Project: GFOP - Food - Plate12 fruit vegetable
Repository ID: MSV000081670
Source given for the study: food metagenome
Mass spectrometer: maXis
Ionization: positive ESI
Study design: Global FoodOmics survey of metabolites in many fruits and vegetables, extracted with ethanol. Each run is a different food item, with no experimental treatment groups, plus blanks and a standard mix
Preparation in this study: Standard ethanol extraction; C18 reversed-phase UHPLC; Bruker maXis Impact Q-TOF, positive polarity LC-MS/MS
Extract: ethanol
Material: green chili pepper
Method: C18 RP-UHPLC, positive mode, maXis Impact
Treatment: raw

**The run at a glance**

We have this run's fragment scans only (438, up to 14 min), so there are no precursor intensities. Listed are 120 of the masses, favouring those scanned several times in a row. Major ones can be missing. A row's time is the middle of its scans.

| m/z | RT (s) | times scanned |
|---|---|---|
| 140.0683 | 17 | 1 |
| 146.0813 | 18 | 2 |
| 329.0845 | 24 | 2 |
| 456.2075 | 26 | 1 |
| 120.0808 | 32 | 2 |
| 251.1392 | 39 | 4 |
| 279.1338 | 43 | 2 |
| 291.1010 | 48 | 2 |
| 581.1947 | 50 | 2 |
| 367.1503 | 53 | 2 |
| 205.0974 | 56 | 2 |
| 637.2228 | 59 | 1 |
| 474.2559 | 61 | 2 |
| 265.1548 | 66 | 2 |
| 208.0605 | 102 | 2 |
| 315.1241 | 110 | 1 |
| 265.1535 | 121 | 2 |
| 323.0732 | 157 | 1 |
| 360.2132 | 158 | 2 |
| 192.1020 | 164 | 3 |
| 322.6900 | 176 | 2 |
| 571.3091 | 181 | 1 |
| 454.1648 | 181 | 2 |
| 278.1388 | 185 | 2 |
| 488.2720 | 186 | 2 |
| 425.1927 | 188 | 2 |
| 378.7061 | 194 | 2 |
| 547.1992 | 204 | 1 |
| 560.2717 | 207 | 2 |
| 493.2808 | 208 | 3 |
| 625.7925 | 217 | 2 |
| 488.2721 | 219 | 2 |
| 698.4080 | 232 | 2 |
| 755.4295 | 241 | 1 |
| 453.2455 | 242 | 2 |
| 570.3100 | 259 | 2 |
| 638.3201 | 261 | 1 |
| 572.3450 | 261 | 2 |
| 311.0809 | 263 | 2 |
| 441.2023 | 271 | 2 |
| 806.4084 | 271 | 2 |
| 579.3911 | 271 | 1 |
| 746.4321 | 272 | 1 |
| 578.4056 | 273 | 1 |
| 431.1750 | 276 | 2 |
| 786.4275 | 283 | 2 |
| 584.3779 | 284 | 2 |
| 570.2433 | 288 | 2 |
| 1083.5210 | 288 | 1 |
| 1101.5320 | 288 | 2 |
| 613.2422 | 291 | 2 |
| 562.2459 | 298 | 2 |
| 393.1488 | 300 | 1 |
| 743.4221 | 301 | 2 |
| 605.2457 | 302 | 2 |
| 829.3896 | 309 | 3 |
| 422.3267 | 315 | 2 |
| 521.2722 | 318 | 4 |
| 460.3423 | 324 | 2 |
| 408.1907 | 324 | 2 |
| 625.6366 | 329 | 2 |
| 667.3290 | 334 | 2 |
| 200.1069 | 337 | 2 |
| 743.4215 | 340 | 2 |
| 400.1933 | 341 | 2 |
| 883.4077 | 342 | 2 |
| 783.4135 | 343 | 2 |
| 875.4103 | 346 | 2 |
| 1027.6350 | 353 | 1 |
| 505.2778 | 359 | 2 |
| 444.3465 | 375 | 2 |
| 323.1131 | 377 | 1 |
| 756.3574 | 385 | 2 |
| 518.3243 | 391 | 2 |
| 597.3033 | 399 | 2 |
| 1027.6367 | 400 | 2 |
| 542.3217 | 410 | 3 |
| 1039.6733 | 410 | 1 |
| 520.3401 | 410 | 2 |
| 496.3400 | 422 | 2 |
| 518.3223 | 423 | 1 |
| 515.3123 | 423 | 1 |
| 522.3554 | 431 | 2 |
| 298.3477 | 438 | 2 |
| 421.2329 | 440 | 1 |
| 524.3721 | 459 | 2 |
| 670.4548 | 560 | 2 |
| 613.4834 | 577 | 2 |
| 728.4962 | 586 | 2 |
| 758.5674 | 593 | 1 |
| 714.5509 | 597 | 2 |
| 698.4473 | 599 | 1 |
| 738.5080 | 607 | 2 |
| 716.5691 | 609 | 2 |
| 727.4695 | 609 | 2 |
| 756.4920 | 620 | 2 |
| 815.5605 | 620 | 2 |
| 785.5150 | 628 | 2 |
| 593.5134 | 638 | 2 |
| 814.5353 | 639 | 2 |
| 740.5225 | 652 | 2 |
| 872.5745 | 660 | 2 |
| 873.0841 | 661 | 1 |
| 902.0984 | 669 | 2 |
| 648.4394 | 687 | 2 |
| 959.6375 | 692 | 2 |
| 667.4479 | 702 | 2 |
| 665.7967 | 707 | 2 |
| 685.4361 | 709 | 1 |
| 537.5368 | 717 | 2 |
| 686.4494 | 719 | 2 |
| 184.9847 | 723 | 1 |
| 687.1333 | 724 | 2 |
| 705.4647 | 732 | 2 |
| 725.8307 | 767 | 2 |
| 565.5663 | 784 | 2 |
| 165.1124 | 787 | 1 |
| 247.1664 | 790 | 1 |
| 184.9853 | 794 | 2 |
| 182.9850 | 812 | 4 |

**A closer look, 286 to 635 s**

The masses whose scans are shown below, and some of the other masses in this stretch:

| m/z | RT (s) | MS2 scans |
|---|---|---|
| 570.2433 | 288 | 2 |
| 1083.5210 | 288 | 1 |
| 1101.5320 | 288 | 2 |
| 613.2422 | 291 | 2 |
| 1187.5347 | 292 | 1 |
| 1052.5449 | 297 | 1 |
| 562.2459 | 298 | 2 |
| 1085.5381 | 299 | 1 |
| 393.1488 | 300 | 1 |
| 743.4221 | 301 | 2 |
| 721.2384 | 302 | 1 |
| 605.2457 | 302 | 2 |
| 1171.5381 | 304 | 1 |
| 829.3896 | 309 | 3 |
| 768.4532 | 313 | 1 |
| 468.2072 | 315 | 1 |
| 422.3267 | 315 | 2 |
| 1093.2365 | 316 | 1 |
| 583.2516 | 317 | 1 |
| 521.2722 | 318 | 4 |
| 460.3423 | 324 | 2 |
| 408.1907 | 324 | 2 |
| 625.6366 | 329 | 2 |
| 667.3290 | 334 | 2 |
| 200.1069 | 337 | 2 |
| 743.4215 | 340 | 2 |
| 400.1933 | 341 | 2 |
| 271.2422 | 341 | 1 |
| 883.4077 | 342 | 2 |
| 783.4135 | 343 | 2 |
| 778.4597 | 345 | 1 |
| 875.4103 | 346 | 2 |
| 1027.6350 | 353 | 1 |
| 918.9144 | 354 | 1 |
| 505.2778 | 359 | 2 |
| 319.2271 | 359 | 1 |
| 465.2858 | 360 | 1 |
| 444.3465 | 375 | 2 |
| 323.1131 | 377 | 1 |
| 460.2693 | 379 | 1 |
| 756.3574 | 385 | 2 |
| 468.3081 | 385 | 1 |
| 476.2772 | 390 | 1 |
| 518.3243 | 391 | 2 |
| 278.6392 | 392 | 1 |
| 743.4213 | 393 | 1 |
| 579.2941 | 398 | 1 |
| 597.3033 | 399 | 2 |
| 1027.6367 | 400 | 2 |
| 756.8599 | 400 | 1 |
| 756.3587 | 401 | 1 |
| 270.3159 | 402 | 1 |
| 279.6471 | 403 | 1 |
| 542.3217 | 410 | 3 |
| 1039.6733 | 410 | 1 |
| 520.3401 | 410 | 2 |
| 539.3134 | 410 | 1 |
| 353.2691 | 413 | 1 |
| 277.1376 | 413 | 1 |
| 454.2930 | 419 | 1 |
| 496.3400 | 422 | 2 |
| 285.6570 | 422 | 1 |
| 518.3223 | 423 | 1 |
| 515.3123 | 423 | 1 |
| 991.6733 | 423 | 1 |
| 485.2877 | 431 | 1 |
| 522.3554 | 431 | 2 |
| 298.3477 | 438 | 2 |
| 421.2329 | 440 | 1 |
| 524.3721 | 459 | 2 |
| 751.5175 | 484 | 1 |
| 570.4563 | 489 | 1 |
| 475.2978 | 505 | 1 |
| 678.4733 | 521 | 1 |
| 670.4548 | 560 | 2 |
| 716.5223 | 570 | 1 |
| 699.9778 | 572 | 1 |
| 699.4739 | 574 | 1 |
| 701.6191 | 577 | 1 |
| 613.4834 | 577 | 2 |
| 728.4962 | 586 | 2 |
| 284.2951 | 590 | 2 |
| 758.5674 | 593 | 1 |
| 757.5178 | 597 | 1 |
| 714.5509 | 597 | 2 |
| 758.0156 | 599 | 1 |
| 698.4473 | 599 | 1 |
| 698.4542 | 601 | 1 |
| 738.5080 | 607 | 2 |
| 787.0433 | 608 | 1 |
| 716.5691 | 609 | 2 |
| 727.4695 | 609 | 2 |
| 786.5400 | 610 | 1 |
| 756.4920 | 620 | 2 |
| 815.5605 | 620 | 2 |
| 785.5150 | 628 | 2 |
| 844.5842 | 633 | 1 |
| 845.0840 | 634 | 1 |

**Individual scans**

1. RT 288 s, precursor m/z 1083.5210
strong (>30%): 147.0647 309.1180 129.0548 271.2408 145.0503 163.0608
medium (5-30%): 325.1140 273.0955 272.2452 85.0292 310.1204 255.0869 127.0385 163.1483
Fragment formulas: 325.1140 C12H21O10+, 309.1180 C12H21O9+, 163.0608 C6H11O5+, 147.0647 C6H11O4+, 145.0503 C6H9O4+, 129.0548 C6H9O3+. Composition C50H83O25+; not identified further.

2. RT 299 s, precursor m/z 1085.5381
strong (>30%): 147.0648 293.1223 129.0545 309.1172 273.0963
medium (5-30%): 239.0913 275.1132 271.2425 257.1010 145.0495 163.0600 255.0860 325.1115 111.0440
Peaks explained: 309.1172 C12H21O9+, 293.1223 C12H21O8+, 147.0648 C6H11O4+, 129.0545 C6H9O3+. C50H84O25, seen as [M+H]+. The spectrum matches Capsianoside ii, C(C=C(C)COC1OC(C)C(O)C(OC2OC(COC3OC(C)C(O)C(O)C3O)C(O)C(O)C2O)C1O)CC(C)=CCCC(C)=CCCC(C)(C=C)OC1OC(CO)C(O)C(O)C1OC1OC(CO)C(O)C(O)C1O (MSI level 2). Isomers are not excluded.

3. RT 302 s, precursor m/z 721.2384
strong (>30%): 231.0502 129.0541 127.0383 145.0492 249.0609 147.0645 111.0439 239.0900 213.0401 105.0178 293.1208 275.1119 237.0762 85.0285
Fragment formulas: 231.0502 C9H11O7+, 129.0541 C6H9O3+. Likely formula C27H44O22 ([M+H]+, ion C27H45O22+).

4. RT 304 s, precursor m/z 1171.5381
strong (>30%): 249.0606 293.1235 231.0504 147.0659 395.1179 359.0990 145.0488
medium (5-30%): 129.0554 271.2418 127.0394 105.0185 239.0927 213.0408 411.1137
Peaks explained: 293.1235 C12H21O8+, 249.0606 C9H13O8+, 231.0504 C9H11O7+, 147.0659 C6H11O4+. Composition C53H87O28+; not identified further. Class: Prenol lipids.

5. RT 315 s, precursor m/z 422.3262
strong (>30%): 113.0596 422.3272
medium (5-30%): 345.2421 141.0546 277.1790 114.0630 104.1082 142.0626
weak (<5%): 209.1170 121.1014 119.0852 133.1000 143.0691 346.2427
Fragment formulas: 345.2421 C22H33O3+, 141.0546 C7H9O3+, 113.0596 C6H9O2+. Composition C25H44NO4+; not identified further.

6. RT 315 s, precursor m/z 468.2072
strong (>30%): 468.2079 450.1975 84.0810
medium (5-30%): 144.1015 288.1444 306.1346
Assigned ions: 450.1975 C19H32NO11+, 144.1015 C7H14NO2+, 84.0810 C5H10N+. Level 4: C19H33NO12 | [M+H]+.

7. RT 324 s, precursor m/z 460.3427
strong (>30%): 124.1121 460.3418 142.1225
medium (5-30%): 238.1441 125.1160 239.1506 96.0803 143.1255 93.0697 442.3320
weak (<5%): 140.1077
Composition C28H46NO4+; not identified further.

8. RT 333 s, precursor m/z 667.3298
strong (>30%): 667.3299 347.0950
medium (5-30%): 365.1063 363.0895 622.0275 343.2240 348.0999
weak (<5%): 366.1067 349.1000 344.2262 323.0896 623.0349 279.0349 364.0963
Assigned ions: 363.0895 C12H20NaO11+, 347.0950 C12H20NaO10+, 343.2240 C20H32NaO3+. Likely formula C32H52O13 ([M+Na]+, ion C32H52NaO13+).

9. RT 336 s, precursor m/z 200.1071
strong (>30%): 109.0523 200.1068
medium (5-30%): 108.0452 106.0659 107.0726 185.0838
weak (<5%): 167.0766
Assigned product ions: 108.0452 C6H6NO+, 106.0659 C7H8N+. Tentatively 3-(4-methylanilino)phenol, Cc1ccc(Nc2cccc(O)c2)cc1 or a related isomer (C13H13NO, [M+H]+).

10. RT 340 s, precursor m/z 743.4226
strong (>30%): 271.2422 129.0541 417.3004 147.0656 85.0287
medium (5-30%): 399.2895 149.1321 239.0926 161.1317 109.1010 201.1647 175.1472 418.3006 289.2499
Likely formula C38H62O14 ([M+H]+, ion C38H63O14+). Class: Prenol lipids.

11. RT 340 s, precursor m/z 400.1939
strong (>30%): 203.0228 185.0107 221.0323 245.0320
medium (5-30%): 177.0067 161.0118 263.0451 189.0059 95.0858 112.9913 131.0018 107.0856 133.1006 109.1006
Small ions: 133.1006 C10H13+, 109.1006 C8H13+, 107.0856 C8H11+, 95.0858 C7H11+.

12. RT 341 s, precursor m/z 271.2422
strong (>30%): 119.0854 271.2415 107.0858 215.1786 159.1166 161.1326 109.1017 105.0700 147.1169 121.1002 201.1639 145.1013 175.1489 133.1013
Fragments: 215.1786 C16H23+, 119.0854 C9H11+, 107.0858 C8H11+. Composition C20H31+; not identified further.

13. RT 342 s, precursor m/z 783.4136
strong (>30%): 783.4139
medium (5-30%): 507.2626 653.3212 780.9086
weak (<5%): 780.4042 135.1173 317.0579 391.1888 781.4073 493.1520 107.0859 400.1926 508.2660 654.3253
Ion formula probably C38H64NaO15+. Another ion of the same compound would help confirm this.

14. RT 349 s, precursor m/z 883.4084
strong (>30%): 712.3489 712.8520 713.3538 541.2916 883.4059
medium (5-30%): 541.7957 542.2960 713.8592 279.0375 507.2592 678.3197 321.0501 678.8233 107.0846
Unknown.

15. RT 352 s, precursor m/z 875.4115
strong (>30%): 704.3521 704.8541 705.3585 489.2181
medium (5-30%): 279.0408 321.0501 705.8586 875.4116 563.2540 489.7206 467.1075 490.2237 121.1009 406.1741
Small ions: 121.1009 C9H13+.

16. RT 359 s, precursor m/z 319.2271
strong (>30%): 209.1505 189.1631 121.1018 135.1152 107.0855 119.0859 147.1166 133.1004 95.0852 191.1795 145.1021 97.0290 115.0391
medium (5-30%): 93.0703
Assigned ions: 189.1631 C14H21+, 121.1018 C9H13+, 119.0859 C9H11+, 107.0855 C8H11+. Likely formula C20H30O3 ([M+H]+, ion C20H31O3+).
Structure candidates for C20H30O3 [M+H]+, most likely first: CC1(C)CCCC2(C)C1CCC1(C)OC(C(C=O)=CC=O)CC12: 0.10; CC1(C)CCCC23COC(C)(CCC12)C3CC=C(C=O)CC=O: 0.06; other: 0.84

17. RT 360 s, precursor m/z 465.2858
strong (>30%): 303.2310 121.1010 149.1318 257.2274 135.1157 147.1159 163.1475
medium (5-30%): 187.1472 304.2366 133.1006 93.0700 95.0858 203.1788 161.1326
Assigned product ions: 303.2310 C20H31O2+, 121.1010 C9H13+. Ion formula probably C26H41O7+.

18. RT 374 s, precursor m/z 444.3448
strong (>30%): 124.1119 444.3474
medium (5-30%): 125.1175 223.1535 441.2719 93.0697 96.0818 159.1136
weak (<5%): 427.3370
Small ions: 124.1119 C8H14N+, 93.0697 C7H9+.

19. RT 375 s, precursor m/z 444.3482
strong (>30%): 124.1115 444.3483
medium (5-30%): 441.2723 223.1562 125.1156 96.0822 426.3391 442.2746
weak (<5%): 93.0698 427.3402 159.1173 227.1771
Formula candidates: C28H46NO3+ 0.91. The first would be C28H45NO3 as [M+H]+. Small ions: 124.1115 C8H14N+.

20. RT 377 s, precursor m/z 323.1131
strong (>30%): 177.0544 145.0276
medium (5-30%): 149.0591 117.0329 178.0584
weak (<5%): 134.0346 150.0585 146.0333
Tentatively COc1cc(C=CC(=O)OC2C(C)OC(O)C(O)C2O)ccc1O or a related isomer (C16H20O8, [M+H-H2O]+).
Structure candidates for C16H20O8 [M+H-H2O]+, most likely first: COc1cc(C=CC(=O)OC2C(C)OC(O)C(O)C2O)ccc1O: 0.23; COc1cc(C=CC(=O)OC2C(O)C(C)OC(O)C2O)ccc1O: 0.06; COc1cc(C=CC(=O)OC2C(O)OC(C)C(O)C2O)ccc1O: 0.06; other: 0.65

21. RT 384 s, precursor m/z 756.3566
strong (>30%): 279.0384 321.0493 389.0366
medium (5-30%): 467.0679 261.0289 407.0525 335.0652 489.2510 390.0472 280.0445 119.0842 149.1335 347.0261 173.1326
Small ions: 173.1326 C13H17+.

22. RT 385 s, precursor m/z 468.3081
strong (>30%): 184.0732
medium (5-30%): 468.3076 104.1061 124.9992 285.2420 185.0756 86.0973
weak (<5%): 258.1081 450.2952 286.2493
Lipid: LPC 14:0 (C22H46NO7P, [M+H]+).

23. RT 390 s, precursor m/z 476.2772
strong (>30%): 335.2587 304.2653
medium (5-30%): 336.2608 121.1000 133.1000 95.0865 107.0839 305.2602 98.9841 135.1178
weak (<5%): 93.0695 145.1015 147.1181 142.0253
Assigned ions: 335.2587 C21H35O3+, 98.9841 H4O4P+. Level 3: LPE 18:3 | C23H42NO7P | [M+H]+. Double-bond position and branching are not determined.

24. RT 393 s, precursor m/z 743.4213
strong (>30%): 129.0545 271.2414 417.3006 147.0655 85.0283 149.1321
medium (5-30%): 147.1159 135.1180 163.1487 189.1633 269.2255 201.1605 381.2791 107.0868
Peaks explained: 271.2414 C20H31+, 129.0545 C6H9O3+. Likely formula C38H62O14 ([M+H]+, ion C38H63O14+). Class: Prenol lipids.

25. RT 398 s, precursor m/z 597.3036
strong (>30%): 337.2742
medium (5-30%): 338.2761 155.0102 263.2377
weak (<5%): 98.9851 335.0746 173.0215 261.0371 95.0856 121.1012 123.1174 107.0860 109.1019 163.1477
Assigned ions: 337.2742 C21H37O3+, 263.2377 C18H31O+, 155.0102 C3H8O5P+, 98.9851 H4O4P+. A weak lead: LPI 18:2, C27H49O12P, [M+H]+.

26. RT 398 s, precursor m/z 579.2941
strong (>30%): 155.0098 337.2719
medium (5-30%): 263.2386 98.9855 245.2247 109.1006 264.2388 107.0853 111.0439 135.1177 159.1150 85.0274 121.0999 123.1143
Comes out with scan 25, and the two masses fit one molecule, C27H49O12P, as [M+H]+ there and [M+H-H2O]+ here. That would make the ion C27H48O11P+.

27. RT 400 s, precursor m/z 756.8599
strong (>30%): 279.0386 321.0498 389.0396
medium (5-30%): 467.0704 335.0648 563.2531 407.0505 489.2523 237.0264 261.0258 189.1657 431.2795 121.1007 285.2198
Small ions: 121.1007 C9H13+.

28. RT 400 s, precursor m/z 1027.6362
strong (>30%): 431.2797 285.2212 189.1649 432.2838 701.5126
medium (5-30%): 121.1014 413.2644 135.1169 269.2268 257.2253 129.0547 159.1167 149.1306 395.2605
Small ions: 159.1167 C12H15+, 135.1169 C10H15+, 129.0547 C6H9O3+, 121.1014 C9H13+.

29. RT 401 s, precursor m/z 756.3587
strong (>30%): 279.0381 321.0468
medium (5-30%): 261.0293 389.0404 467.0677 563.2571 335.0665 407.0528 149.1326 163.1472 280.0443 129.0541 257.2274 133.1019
Small ions: 149.1326 C11H17+.

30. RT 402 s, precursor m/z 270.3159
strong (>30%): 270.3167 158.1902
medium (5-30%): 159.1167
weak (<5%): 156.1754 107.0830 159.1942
[M]+ of C18H40N; best candidate, uncertain: Dimethyldioctylammonium, CCCCCCCC[N+](C)(C)CCCCCCCC.
Structure candidates for C18H40N [M]+, most likely first: Dimethyldioctylammonium, CCCCCCCC[N+](C)(C)CCCCCCCC: 0.59; other: 0.41

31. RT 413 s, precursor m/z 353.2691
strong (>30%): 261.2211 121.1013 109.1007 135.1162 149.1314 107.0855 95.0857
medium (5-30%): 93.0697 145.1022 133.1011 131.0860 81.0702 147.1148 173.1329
Peaks explained: 261.2211 C18H29O+, 121.1013 C9H13+. Likely formula C21H36O4 ([M+H]+, ion C21H37O4+).

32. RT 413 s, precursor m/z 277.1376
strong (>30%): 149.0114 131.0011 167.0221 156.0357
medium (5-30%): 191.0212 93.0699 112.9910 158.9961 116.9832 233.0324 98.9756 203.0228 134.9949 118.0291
Probably not a sample metabolite as such: calcium adduct ion, CaC11H27NO2S+.

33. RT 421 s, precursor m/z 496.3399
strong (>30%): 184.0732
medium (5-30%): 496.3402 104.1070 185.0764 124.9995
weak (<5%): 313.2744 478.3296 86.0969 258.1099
Peaks explained: 313.2744 C19H37O3+, 184.0732 C5H15NO4P+, 124.9995 C2H6O4P+, 104.1070 C5H14NO+. lysophosphatidylcholine; LPC 16:0; C24H50NO7P; [M+H]+.

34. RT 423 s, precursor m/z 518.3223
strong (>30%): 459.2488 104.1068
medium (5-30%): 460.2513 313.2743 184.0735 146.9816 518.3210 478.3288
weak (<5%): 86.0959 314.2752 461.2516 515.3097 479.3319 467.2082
Appears at about the same time as scan 33, and the two masses fit one molecule, C24H50NO7P, as [M+H]+ there and [M+Na]+ here. Neutral losses: C3H9N (trimethylamine) to 459.2488. Diagnostic: 104.1068 choline. [M+Na]+ of C24H50NO7P. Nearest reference: LPC 16:0; the fit is partial.

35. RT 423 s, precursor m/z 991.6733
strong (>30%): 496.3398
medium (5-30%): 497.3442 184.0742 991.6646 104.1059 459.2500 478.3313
Appears at about the same time as scan 33, and the two masses fit one molecule, C24H50NO7P, as [M+H]+ there and [2M+H]+ here. So this ion is probably C48H101N2O14P2+.

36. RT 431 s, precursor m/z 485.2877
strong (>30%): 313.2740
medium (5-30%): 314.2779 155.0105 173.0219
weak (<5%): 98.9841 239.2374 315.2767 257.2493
Assigned ions: 313.2740 C19H37O3+, 155.0105 C3H8O5P+. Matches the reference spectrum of LPG 16:0: C22H45O9P, ion [M+H]+.

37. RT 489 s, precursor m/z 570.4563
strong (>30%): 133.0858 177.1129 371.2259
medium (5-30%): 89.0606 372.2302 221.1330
Fragments: 221.1330 C17H17+, 177.1129 C8H17O4+, 133.0858 C6H13O3+, 89.0606 C4H9O2+. Likely formula C29H60O9 ([M+NH4]+, ion C29H64NO9+). Class: Organooxygen compounds.
Structure candidates for C29H60O9 [M+NH4]+, most likely first: CCCCCCCCCCCC(C)OCCOCCOCCOCCOCCOCCOCCOCCO: 0.26; CCCCCCCCCCCCCOCCOCCOCCOCCOCCOCCOCCOCCO: 0.14; CCCCCCCCCCC(CC)OCCOCCOCCOCCOCCOCCOCCOCCO (in silico): 0.04; CCCCCCC(CCCCCC)OCCOCCOCCOCCOCCOCCOCCOCCO (in silico): 0.03; other: 0.53

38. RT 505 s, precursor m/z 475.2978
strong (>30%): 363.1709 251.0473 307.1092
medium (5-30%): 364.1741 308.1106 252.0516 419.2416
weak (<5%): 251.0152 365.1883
Assigned product ions: 363.1709 C20H28O4P+, 307.1092 C16H20O4P+, 251.0473 C12H12O4P+. Likely formula C28H43O4P ([M+H]+, ion C28H44O4P+). Class: Organic phosphoric acids and derivatives.

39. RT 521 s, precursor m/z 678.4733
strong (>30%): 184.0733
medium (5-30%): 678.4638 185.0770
Likely the lipid PC 27:1;O (C35H68NO9P, [M+H]+).

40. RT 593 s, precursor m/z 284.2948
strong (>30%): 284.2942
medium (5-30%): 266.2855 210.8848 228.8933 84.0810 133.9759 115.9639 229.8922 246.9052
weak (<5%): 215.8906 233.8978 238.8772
Likely formula C18H37NO ([M+H]+, ion C18H38NO+).

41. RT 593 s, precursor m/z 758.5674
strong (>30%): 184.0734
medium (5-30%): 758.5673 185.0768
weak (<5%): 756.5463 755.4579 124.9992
Level 3: PC 34:2 | C42H80NO8P | [M+H]+.

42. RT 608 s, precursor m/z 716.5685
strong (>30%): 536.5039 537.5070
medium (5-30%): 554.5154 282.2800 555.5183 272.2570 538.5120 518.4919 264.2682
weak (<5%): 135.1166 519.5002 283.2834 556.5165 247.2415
Peaks explained: 554.5154 C34H68NO4+, 536.5039 C34H66NO3+, 282.2800 C18H36NO+. Likely formula C40H77NO9 ([M+H]+, ion C40H78NO9+).

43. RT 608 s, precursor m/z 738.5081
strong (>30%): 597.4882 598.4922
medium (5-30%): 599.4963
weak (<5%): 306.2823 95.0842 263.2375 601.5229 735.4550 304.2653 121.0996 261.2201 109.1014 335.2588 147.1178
Level 3: PE 36:5 | C41H72NO8P | [M+H]+. Sum composition; the individual chains are not resolved.

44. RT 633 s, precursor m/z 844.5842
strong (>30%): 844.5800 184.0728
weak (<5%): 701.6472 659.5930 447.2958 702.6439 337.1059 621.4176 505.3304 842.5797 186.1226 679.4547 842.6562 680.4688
Formula only (level 4): ion C49H83NO8P+; adduct uncertain.

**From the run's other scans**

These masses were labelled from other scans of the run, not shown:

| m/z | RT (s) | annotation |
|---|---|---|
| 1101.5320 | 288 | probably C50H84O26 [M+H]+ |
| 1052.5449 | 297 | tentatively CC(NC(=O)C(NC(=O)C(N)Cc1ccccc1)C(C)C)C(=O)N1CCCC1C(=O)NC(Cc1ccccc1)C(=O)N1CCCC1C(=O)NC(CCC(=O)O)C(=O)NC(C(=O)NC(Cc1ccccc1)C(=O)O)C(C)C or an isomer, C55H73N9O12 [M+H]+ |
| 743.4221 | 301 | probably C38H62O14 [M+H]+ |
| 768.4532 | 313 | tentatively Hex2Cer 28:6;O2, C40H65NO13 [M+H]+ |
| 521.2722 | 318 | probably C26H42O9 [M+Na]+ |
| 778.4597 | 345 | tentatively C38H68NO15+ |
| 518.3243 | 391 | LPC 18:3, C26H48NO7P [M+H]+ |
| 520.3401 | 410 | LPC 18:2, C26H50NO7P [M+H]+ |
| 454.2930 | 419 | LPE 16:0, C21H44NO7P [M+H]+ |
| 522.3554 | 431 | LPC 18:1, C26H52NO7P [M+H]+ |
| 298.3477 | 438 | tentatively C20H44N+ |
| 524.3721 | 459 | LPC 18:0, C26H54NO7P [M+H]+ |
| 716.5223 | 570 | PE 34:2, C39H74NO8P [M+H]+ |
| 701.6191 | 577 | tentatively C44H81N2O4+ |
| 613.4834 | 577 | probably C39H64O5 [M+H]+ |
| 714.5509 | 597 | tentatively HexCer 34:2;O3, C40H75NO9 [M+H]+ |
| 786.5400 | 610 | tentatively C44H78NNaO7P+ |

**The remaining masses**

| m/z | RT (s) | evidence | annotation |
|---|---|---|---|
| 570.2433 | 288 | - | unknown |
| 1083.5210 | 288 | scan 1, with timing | probably [M+H-H2O]+ of the molecule that gives 1101.5320 (C50H84O26) |
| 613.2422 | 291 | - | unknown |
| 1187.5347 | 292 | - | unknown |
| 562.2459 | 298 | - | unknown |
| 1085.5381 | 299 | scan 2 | putatively Capsianoside ii or an isomer, C50H84O25 [M+H]+ |
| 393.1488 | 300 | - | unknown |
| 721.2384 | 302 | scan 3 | probably C27H44O22 [M+H]+ |
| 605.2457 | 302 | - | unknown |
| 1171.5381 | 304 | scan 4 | C53H87O28+ |
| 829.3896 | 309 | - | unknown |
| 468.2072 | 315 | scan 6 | probably C19H33NO12 [M+H]+ |
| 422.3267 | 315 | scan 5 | C25H44NO4+ |
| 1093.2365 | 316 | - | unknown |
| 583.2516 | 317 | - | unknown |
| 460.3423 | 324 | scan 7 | C28H46NO4+ |
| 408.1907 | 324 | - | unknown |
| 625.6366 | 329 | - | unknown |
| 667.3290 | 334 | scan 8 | probably C32H52O13 [M+Na]+ |
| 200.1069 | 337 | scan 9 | tentatively 3-(4-methylanilino)phenol or an isomer, C13H13NO [M+H]+ |
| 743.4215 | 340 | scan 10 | probably C38H62O14 [M+H]+ |
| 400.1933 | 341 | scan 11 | unknown |
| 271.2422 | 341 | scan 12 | C20H31+ |
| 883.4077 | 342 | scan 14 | unknown |
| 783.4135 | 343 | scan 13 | tentatively C38H64NaO15+ |
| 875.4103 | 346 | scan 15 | unknown |
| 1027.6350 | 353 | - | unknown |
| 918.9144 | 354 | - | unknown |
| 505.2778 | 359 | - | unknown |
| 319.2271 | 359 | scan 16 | probably C20H30O3 [M+H]+ |
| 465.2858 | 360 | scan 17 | tentatively C26H41O7+ |
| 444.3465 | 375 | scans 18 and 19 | unknown |
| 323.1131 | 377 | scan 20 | tentatively COc1cc(C=CC(=O)OC2C(C)OC(O)C(O)C2O)ccc1O or an isomer, C16H20O8 [M+H-H2O]+ |
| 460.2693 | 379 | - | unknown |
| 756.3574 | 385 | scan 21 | unknown |
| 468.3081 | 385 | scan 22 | LPC 14:0, C22H46NO7P [M+H]+ |
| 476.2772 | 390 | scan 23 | LPE 18:3, C23H42NO7P [M+H]+ |
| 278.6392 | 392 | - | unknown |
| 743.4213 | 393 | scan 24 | probably C38H62O14 [M+H]+ |
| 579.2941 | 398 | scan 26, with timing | probably [M+H-H2O]+ of the molecule that gives 597.3033 (tentatively LPI 18:2) |
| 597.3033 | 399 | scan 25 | tentatively LPI 18:2, C27H49O12P [M+H]+ |
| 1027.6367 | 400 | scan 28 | unknown |
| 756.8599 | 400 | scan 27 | unknown |
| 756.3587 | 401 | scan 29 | unknown |
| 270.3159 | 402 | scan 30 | tentatively Dimethyldioctylammonium, C18H40N [M]+, usually a lab contaminant |
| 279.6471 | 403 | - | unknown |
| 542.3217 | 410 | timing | probably [M+Na]+ of the molecule that gives 520.3401 (LPC 18:2) |
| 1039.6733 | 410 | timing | probably [2M+H]+ of the molecule that gives 520.3401 (LPC 18:2) |
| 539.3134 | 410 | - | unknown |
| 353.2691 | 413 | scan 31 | probably C21H36O4 [M+H]+ |
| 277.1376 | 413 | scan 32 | probably a calcium adduct ion |
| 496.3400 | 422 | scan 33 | LPC 16:0, C24H50NO7P [M+H]+ |
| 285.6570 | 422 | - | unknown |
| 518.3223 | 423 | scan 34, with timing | probably [M+Na]+ of the molecule that gives 496.3400 (LPC 16:0) |
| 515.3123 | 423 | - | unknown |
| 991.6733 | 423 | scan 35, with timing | probably [2M+H]+ of the molecule that gives 496.3400 (LPC 16:0) |
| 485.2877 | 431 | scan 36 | putatively LPG 16:0, C22H45O9P [M+H]+ |
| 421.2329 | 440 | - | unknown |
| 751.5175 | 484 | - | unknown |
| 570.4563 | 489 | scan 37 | probably C29H60O9 [M+NH4]+ |
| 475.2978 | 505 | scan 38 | probably C28H43O4P [M+H]+ |
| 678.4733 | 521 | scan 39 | likely PC 27:1;O, C35H68NO9P [M+H]+ |
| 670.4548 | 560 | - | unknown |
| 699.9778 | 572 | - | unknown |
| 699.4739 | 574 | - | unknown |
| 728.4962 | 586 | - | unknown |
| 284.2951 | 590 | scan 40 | probably C18H37NO [M+H]+ |
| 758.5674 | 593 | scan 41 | PC 34:2, C42H80NO8P [M+H]+ |
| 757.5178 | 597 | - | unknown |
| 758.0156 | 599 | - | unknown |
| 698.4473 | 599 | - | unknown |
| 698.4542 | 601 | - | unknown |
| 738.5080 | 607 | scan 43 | PE 36:5, C41H72NO8P [M+H]+ |
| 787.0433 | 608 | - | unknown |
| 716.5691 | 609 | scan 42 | probably C40H77NO9 [M+H]+ |
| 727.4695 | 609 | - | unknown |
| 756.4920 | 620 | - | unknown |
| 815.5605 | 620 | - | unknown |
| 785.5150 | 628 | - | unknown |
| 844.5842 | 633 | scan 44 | C49H83NO8P+ |
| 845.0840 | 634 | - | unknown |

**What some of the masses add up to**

- At 288 s, 2 masses probably come from one molecule, C50H84O26: 1101.5320 [M+H]+ and 1083.5210 [M+H-H2O]+.
- At 399 s, 2 masses probably come from one molecule, tentatively LPI 18:2 (C27H49O12P): 597.3033 [M+H]+ and 579.2941 [M+H-H2O]+.
- At 410 s, 3 masses probably come from one molecule, LPC 18:2 (C26H50NO7P): 520.3401 [M+H]+, 542.3217 [M+Na]+ and 1039.6733 [2M+H]+.
- At 422 s, 3 masses probably come from one molecule, LPC 16:0 (C24H50NO7P): 496.3400 [M+H]+, 518.3223 [M+Na]+ and 991.6733 [2M+H]+.